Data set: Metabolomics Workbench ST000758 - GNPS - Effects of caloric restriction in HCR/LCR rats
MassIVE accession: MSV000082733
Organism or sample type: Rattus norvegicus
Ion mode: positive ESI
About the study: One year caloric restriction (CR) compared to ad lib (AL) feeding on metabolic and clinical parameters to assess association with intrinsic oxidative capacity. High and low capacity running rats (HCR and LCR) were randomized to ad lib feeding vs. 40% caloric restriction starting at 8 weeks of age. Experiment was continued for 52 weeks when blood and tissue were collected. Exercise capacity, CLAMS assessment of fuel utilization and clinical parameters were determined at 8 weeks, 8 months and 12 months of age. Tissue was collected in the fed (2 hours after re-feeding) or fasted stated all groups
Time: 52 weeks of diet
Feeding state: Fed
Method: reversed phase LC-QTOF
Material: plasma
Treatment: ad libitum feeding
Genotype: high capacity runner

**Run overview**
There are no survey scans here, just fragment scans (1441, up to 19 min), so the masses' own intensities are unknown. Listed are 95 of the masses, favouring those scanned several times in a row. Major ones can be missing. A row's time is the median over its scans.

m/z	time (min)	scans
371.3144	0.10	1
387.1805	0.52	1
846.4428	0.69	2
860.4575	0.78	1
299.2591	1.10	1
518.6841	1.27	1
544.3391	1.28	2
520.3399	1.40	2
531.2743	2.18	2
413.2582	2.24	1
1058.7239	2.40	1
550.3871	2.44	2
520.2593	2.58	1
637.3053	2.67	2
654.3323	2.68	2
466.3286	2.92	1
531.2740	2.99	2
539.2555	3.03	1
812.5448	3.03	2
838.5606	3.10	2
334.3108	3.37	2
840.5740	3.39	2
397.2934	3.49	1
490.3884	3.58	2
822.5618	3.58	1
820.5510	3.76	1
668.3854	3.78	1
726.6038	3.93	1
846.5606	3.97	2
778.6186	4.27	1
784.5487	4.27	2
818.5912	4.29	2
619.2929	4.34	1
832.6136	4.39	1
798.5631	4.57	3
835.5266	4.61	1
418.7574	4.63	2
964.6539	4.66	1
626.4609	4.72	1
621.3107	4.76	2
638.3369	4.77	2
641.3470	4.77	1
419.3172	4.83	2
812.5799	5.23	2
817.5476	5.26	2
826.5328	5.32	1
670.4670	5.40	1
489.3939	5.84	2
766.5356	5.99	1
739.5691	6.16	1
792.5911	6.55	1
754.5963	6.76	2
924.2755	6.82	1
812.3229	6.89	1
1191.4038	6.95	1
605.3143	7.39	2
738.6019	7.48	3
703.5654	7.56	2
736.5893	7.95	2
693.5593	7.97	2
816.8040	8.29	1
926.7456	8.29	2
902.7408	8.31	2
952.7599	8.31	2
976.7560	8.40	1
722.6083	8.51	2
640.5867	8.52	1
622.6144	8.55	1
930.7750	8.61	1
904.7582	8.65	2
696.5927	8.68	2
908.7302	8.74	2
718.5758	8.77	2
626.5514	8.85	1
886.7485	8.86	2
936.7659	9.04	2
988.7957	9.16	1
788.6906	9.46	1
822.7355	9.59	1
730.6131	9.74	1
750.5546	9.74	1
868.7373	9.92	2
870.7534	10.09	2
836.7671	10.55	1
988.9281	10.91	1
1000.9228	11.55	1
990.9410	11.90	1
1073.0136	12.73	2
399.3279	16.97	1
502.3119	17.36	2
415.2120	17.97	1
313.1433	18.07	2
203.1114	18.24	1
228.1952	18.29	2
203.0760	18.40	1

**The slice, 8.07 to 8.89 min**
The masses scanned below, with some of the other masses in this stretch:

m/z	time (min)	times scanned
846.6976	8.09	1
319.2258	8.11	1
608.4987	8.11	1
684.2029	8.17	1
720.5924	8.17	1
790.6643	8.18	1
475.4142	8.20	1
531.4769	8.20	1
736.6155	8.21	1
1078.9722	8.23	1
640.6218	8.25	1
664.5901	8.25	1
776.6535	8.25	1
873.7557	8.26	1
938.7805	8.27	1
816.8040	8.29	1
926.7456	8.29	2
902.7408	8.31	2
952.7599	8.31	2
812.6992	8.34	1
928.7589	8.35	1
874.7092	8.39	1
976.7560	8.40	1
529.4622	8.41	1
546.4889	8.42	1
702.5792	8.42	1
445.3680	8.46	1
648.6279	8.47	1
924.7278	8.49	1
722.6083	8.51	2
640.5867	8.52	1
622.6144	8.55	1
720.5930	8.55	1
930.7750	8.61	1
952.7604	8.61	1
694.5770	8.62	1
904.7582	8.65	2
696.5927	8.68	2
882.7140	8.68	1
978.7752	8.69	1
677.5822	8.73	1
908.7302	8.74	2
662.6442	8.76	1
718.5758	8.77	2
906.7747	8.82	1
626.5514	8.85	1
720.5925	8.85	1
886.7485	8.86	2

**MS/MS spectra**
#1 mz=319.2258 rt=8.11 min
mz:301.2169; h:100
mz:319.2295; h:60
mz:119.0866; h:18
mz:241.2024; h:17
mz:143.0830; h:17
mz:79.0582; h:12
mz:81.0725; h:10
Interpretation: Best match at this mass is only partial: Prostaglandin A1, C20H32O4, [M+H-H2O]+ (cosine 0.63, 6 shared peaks). Tentative formulas, best first: C20H31O3+ 0.78. If C20H31O3+: assigned ions: 301.2169 C20H29O2+, 119.0866 C9H11+. Losses from the precursor: H2O to 301.2169.

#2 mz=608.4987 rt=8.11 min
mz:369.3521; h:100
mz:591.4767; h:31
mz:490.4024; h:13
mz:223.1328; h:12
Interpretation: Tentative formulas, best first: C35H66N3O5+ 0.25.

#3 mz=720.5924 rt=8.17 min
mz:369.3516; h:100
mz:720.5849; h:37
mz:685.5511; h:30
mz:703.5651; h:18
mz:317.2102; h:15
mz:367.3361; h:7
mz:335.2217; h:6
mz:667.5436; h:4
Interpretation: [M+NH4]+ of C47H74O4; best candidate, uncertain: CCCCCC(O)C=CC1C(=O)C=CC1CC=CCCCC(=O)OC1CCC2(C)C(=CCC3C2CCC2(C)C(C(C)CCCC(C)C)CCC32)C1. Estimated probability 0.61. Class: Steroids and steroid derivatives.
Fragment ions:
- 703.5651 C47H75O4+ loss of NH3
- 667.5436 C47H71O2+ loss of 2 H2O + NH3
- 369.3516 C27H45+
- 367.3361 C27H43+
- 335.2217 C20H31O4+
- 317.2102 C20H29O3+
Candidates for C47H74O4 [M+NH4]+, with the chance of each:
- CCCCCC(O)C=CC1C(=O)C=CC1CC=CCCCC(=O)OC1CCC2(C)C(=CCC3C2CCC2(C)C(C(C)CCCC(C)C)CCC32)C1 0.61
- other 0.39

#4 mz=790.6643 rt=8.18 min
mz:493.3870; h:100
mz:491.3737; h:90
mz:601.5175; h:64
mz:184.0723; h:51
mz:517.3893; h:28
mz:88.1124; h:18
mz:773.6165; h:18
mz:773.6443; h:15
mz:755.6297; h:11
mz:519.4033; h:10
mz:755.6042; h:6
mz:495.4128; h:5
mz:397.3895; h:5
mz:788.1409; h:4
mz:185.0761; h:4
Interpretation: [M+H]+ of PC O-37:0, C45H92NO7P (rule-based lipid annotation).
Fragment ions:
- 773.6443 C45H90O7P+ loss of NH3
- 755.6297 C45H88O6P+ loss of H2O + NH3
- 88.1124 C5H14N+

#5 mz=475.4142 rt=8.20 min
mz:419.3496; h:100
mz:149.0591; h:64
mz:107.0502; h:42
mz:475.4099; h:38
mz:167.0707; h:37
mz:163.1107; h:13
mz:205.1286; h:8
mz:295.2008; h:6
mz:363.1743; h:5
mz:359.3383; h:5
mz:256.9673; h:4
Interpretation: Best ion formula, uncertain: C31H55O3+. This spectrum alone may not be enough to confirm it. Estimated probability 0.65.
Fragment ions:
- 475.4099 C31H55O3+ (precursor)
- 167.0707 C9H11O3+
- 149.0591 C9H9O2+
- 107.0502 C7H7O+
Candidates for C31H54O3 [M+H]+, with the chance of each:
- octadecyl 3-(3-tert-butyl-4-hydroxyphenyl)propanoate, CCCCCCCCCCCCCCCCCCOC(=O)CCc1ccc(O)c(C(C)(C)C)c1 0.37
- other 0.63

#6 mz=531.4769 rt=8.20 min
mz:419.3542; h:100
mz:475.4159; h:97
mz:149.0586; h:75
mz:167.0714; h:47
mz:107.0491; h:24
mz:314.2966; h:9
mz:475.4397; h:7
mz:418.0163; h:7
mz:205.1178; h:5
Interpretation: Likely Irganox 1076, CCCCCCCCCCCCCCCCCCOC(=O)CCc1cc(C(C)(C)C)c(O)c(C(C)(C)C)c1 or a close isomer (C35H62O3, [M+H]+). Estimated probability 0.77. Class: Fatty Acyls.
Fragment ions:
- 475.4159 C31H55O3+ loss of C4H8
- 419.3542 C27H47O3+
- 167.0714 C9H11O3+
- 107.0491 C7H7O+

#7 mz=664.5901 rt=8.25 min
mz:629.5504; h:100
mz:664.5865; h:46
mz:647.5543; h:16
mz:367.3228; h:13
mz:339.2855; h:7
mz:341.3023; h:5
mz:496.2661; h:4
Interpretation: Best ion formula, uncertain: C41H78NO5+.
Fragment ions:
- 664.5865 C41H78NO5+ (precursor)
- 629.5504 C41H73O4+ loss of H2O + NH3
- 367.3228 C23H43O3+

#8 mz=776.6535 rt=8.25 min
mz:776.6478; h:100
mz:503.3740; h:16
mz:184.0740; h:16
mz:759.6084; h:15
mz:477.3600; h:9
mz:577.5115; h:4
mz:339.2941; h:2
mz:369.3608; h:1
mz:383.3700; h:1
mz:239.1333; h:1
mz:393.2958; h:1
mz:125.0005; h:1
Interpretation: [M+H]+ of PC O-36:0, C44H90NO7P (rule-based lipid annotation).
Fragment ions:
- 776.6478 C44H91NO7P+ (precursor)
- 339.2941 C24H37N+•
- 184.0740 C5H15NO4P+
- 125.0005 C2H6O4P+

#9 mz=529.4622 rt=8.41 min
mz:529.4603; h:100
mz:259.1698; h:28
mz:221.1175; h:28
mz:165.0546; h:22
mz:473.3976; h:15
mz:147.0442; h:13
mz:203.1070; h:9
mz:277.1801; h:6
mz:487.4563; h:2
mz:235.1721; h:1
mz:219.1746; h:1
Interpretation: Tentatively CCCCCCCCCCCCCCCCCCOC(=O)C=Cc1cc(C(C)(C)C)c(O)c(C(C)(C)C)c1 or a related isomer (C35H60O3, [M+H]+). Estimated probability 0.68.
Fragment ions:
- 529.4603 C35H61O3+ (precursor)
- 473.3976 C31H53O3+ loss of C4H8
- 277.1801 C17H25O3+
- 259.1698 C17H23O2+
- 221.1175 C13H17O3+
- 219.1746 C15H23O+
- 203.1070 C13H15O2+
- 165.0546 C9H9O3+
- 147.0442 C9H7O2+

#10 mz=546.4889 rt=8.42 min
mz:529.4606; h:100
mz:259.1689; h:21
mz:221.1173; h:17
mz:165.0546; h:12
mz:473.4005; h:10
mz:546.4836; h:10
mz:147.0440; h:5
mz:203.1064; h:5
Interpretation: Elutes with scan 9, and together they fit one molecule, C35H60O3, as [M+H]+ there and [M+NH4]+ here. That would make the ion C35H64NO3+.
Fragment ions:
- 546.4836 C35H64NO3+ (precursor)
- 529.4606 C35H61O3+ loss of NH3
- 473.4005 C31H53O3+ loss of C4H11N
- 259.1689 C17H23O2+
- 221.1173 C13H17O3+
- 203.1064 C13H15O2+
- 165.0546 C9H9O3+
- 147.0440 C9H7O2+

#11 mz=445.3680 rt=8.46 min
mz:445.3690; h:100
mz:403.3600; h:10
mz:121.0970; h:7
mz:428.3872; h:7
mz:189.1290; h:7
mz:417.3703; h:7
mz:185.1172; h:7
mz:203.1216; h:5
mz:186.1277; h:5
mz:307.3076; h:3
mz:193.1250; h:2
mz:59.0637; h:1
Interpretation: Best ion formula, uncertain: C29H49O3+. This spectrum alone may not be enough to confirm it.

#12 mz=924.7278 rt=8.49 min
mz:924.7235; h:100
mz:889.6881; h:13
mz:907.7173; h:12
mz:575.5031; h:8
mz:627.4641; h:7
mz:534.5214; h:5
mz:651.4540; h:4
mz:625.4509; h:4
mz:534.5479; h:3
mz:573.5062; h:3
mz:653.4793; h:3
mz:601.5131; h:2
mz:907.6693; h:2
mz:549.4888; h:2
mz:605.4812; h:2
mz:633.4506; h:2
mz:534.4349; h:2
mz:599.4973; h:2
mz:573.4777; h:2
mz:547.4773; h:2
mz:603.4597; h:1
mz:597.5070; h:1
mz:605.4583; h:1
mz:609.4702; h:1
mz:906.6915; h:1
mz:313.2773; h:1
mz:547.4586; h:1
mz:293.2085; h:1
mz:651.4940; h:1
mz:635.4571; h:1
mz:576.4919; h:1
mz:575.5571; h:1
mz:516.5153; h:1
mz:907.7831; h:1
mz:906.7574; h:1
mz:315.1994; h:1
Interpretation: The ion is C55H99NNaO8+. This ion alone may not settle the call. Estimated probability 0.91.
Fragment ions:
- 924.7235 C55H99NNaO8+ (precursor)
- 653.4793 C39H66NaO6+
- 651.4940 C40H68NaO5+
- 627.4641 C39H63O6+
- 605.4812 C37H65O6+
- 575.5571 C42H71+
- 573.4777 C36H63NO4+•
- 547.4586 C31H63O7+
- 534.5214 C33H69NNaO2+
- 534.4349 C29H60NO7+
- 516.5153 C35H66NO+
- 293.2085 C16H30NaO3+

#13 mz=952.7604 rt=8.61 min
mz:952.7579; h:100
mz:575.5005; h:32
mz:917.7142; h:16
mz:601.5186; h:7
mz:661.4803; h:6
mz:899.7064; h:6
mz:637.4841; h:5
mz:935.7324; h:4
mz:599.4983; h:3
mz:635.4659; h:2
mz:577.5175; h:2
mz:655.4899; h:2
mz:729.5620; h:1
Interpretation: The ion is C57H103NNaO8+. This ion alone may not settle the call. Estimated probability 0.92.
Fragment ions:
- 952.7579 C57H103NNaO8+ (precursor)
- 935.7324 C57H100NaO8+ loss of NH3
- 729.5620 C43H78NaO7+
- 655.4899 C39H68NaO6+
- 637.4841 C39H66NaO5+
- 635.4659 C39H64NaO5+
- 575.5005 C35H68NaO4+

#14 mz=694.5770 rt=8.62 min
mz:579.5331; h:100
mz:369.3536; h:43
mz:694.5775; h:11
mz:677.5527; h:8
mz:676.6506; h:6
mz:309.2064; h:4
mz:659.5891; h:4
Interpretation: Ion C45H76NO4+, likely [M+NH4]+ of C45H72O4; structure open. Estimated probability 0.92. Class: Steroids and steroid derivatives.
Fragment ions:
- 694.5775 C45H76NO4+ (precursor)
- 677.5527 C45H73O4+ loss of NH3
- 579.5331 C37H71O4+
- 369.3536 C27H45+
- 309.2064 C18H29O4+

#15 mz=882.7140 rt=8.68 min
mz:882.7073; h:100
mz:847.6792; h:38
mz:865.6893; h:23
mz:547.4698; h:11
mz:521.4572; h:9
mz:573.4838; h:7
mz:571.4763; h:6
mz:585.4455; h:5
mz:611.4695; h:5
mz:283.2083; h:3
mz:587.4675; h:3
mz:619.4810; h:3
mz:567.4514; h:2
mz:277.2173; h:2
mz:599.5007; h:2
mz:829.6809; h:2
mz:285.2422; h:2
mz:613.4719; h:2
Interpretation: Losses from the precursor: NH3 to 865.6893, H2O + NH3 to 847.6792.

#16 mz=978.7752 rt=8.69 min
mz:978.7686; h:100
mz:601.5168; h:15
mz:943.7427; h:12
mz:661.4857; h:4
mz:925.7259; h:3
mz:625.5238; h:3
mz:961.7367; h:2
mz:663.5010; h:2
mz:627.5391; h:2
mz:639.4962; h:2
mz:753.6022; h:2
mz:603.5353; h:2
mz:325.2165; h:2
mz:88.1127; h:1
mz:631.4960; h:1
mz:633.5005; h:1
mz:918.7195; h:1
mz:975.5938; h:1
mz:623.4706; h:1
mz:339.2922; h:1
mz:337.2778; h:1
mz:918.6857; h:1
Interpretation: Losses from the precursor: H2O + NH3 to 943.7427. By mass alone: 88.1127 C5H14N+.

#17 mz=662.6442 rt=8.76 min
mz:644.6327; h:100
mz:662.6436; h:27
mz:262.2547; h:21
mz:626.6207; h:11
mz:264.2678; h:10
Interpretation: Ion C43H84NO3+, likely [M+H]+ of C43H83NO3; structure open. Estimated probability 0.98.
Fragment ions:
- 662.6436 C43H84NO3+ (precursor)
- 644.6327 C43H82NO2+ loss of H2O
- 264.2678 C18H34N+
- 262.2547 C18H32N+

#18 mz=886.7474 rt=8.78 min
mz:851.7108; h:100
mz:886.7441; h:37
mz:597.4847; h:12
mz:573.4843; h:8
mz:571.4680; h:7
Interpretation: Best ion formula, uncertain: C55H100NO7+.
Fragment ions:
- 886.7441 C55H100NO7+ (precursor)
- 851.7108 C55H95O6+ loss of H2O + NH3

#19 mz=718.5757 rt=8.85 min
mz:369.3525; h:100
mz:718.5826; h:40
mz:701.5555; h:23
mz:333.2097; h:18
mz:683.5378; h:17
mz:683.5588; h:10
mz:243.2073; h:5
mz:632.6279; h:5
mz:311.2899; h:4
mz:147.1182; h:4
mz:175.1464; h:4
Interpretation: The ion is C45H77NNaO4+. This ion alone may not settle the call. Estimated probability 0.92.
Fragment ions:
- 718.5826 C45H77NNaO4+ (precursor)
- 369.3525 C27H45+
- 333.2097 C23H27NO+•

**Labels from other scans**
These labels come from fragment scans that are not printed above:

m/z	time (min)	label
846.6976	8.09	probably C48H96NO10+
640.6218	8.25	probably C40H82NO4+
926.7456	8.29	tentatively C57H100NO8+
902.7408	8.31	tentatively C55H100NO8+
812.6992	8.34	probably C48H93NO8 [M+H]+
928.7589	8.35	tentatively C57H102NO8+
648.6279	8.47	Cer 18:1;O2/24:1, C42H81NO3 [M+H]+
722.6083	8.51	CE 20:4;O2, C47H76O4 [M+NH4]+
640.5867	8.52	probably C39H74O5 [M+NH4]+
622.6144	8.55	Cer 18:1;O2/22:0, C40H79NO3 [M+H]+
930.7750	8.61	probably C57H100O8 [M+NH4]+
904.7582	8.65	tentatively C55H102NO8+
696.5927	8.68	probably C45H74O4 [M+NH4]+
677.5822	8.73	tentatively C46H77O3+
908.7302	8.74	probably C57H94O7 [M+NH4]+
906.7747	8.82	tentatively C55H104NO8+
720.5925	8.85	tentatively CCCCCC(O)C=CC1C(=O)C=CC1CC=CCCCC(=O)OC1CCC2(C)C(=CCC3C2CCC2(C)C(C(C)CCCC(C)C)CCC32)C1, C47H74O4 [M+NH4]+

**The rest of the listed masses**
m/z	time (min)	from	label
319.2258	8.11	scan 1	unknown
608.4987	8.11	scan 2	unknown
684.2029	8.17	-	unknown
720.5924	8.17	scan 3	tentatively CCCCCC(O)C=CC1C(=O)C=CC1CC=CCCCC(=O)OC1CCC2(C)C(=CCC3C2CCC2(C)C(C(C)CCCC(C)C)CCC32)C1, C47H74O4 [M+NH4]+
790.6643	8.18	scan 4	PC O-37:0, C45H92NO7P [M+H]+
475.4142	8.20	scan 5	tentatively C31H55O3+
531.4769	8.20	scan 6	likely Irganox 1076 or an isomer, C35H62O3 [M+H]+, usually a lab contaminant
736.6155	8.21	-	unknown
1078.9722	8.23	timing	probably [2M+NH4]+ of the molecule that gives 531.4769 (likely Irganox 1076 or an isomer), usually a lab contaminant
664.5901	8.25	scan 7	tentatively C41H78NO5+
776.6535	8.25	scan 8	PC O-36:0, C44H90NO7P [M+H]+
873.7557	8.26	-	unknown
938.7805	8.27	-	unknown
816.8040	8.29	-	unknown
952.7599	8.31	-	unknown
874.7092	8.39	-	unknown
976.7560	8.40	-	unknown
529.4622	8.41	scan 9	tentatively CCCCCCCCCCCCCCCCCCOC(=O)C=Cc1cc(C(C)(C)C)c(O)c(C(C)(C)C)c1 or an isomer, C35H60O3 [M+H]+, usually a lab contaminant
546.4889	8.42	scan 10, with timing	probably [M+NH4]+ of the molecule that gives 529.4622 (C35H60O3), usually a lab contaminant
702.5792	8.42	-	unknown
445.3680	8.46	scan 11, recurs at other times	tentatively C29H49O3+ (perhaps background, or a peak's tail)
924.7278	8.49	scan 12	probably C55H99NNaO8+
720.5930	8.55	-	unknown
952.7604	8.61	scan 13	probably C57H103NNaO8+
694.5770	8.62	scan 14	probably C45H72O4 [M+NH4]+
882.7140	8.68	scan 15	unknown
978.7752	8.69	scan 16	unknown
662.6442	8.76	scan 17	probably C43H83NO3 [M+H]+
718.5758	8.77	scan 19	probably C45H77NNaO4+
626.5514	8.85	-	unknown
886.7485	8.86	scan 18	tentatively C55H100NO7+

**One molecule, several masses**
- At 8.20 min, 2 masses probably come from one molecule, likely Irganox 1076 or an isomer (C35H62O3), usually a lab contaminant: 531.4769 [M+H]+ and 1078.9722 [2M+NH4]+.
- At 8.41 min, 2 masses probably come from one molecule, tentatively CCCCCCCCCCCCCCCCCCOC(=O)C=Cc1cc(C(C)(C)C)c(O)c(C(C)(C)C)c1 or an isomer (C35H60O3), usually a lab contaminant: 529.4622 [M+H]+ and 546.4889 [M+NH4]+.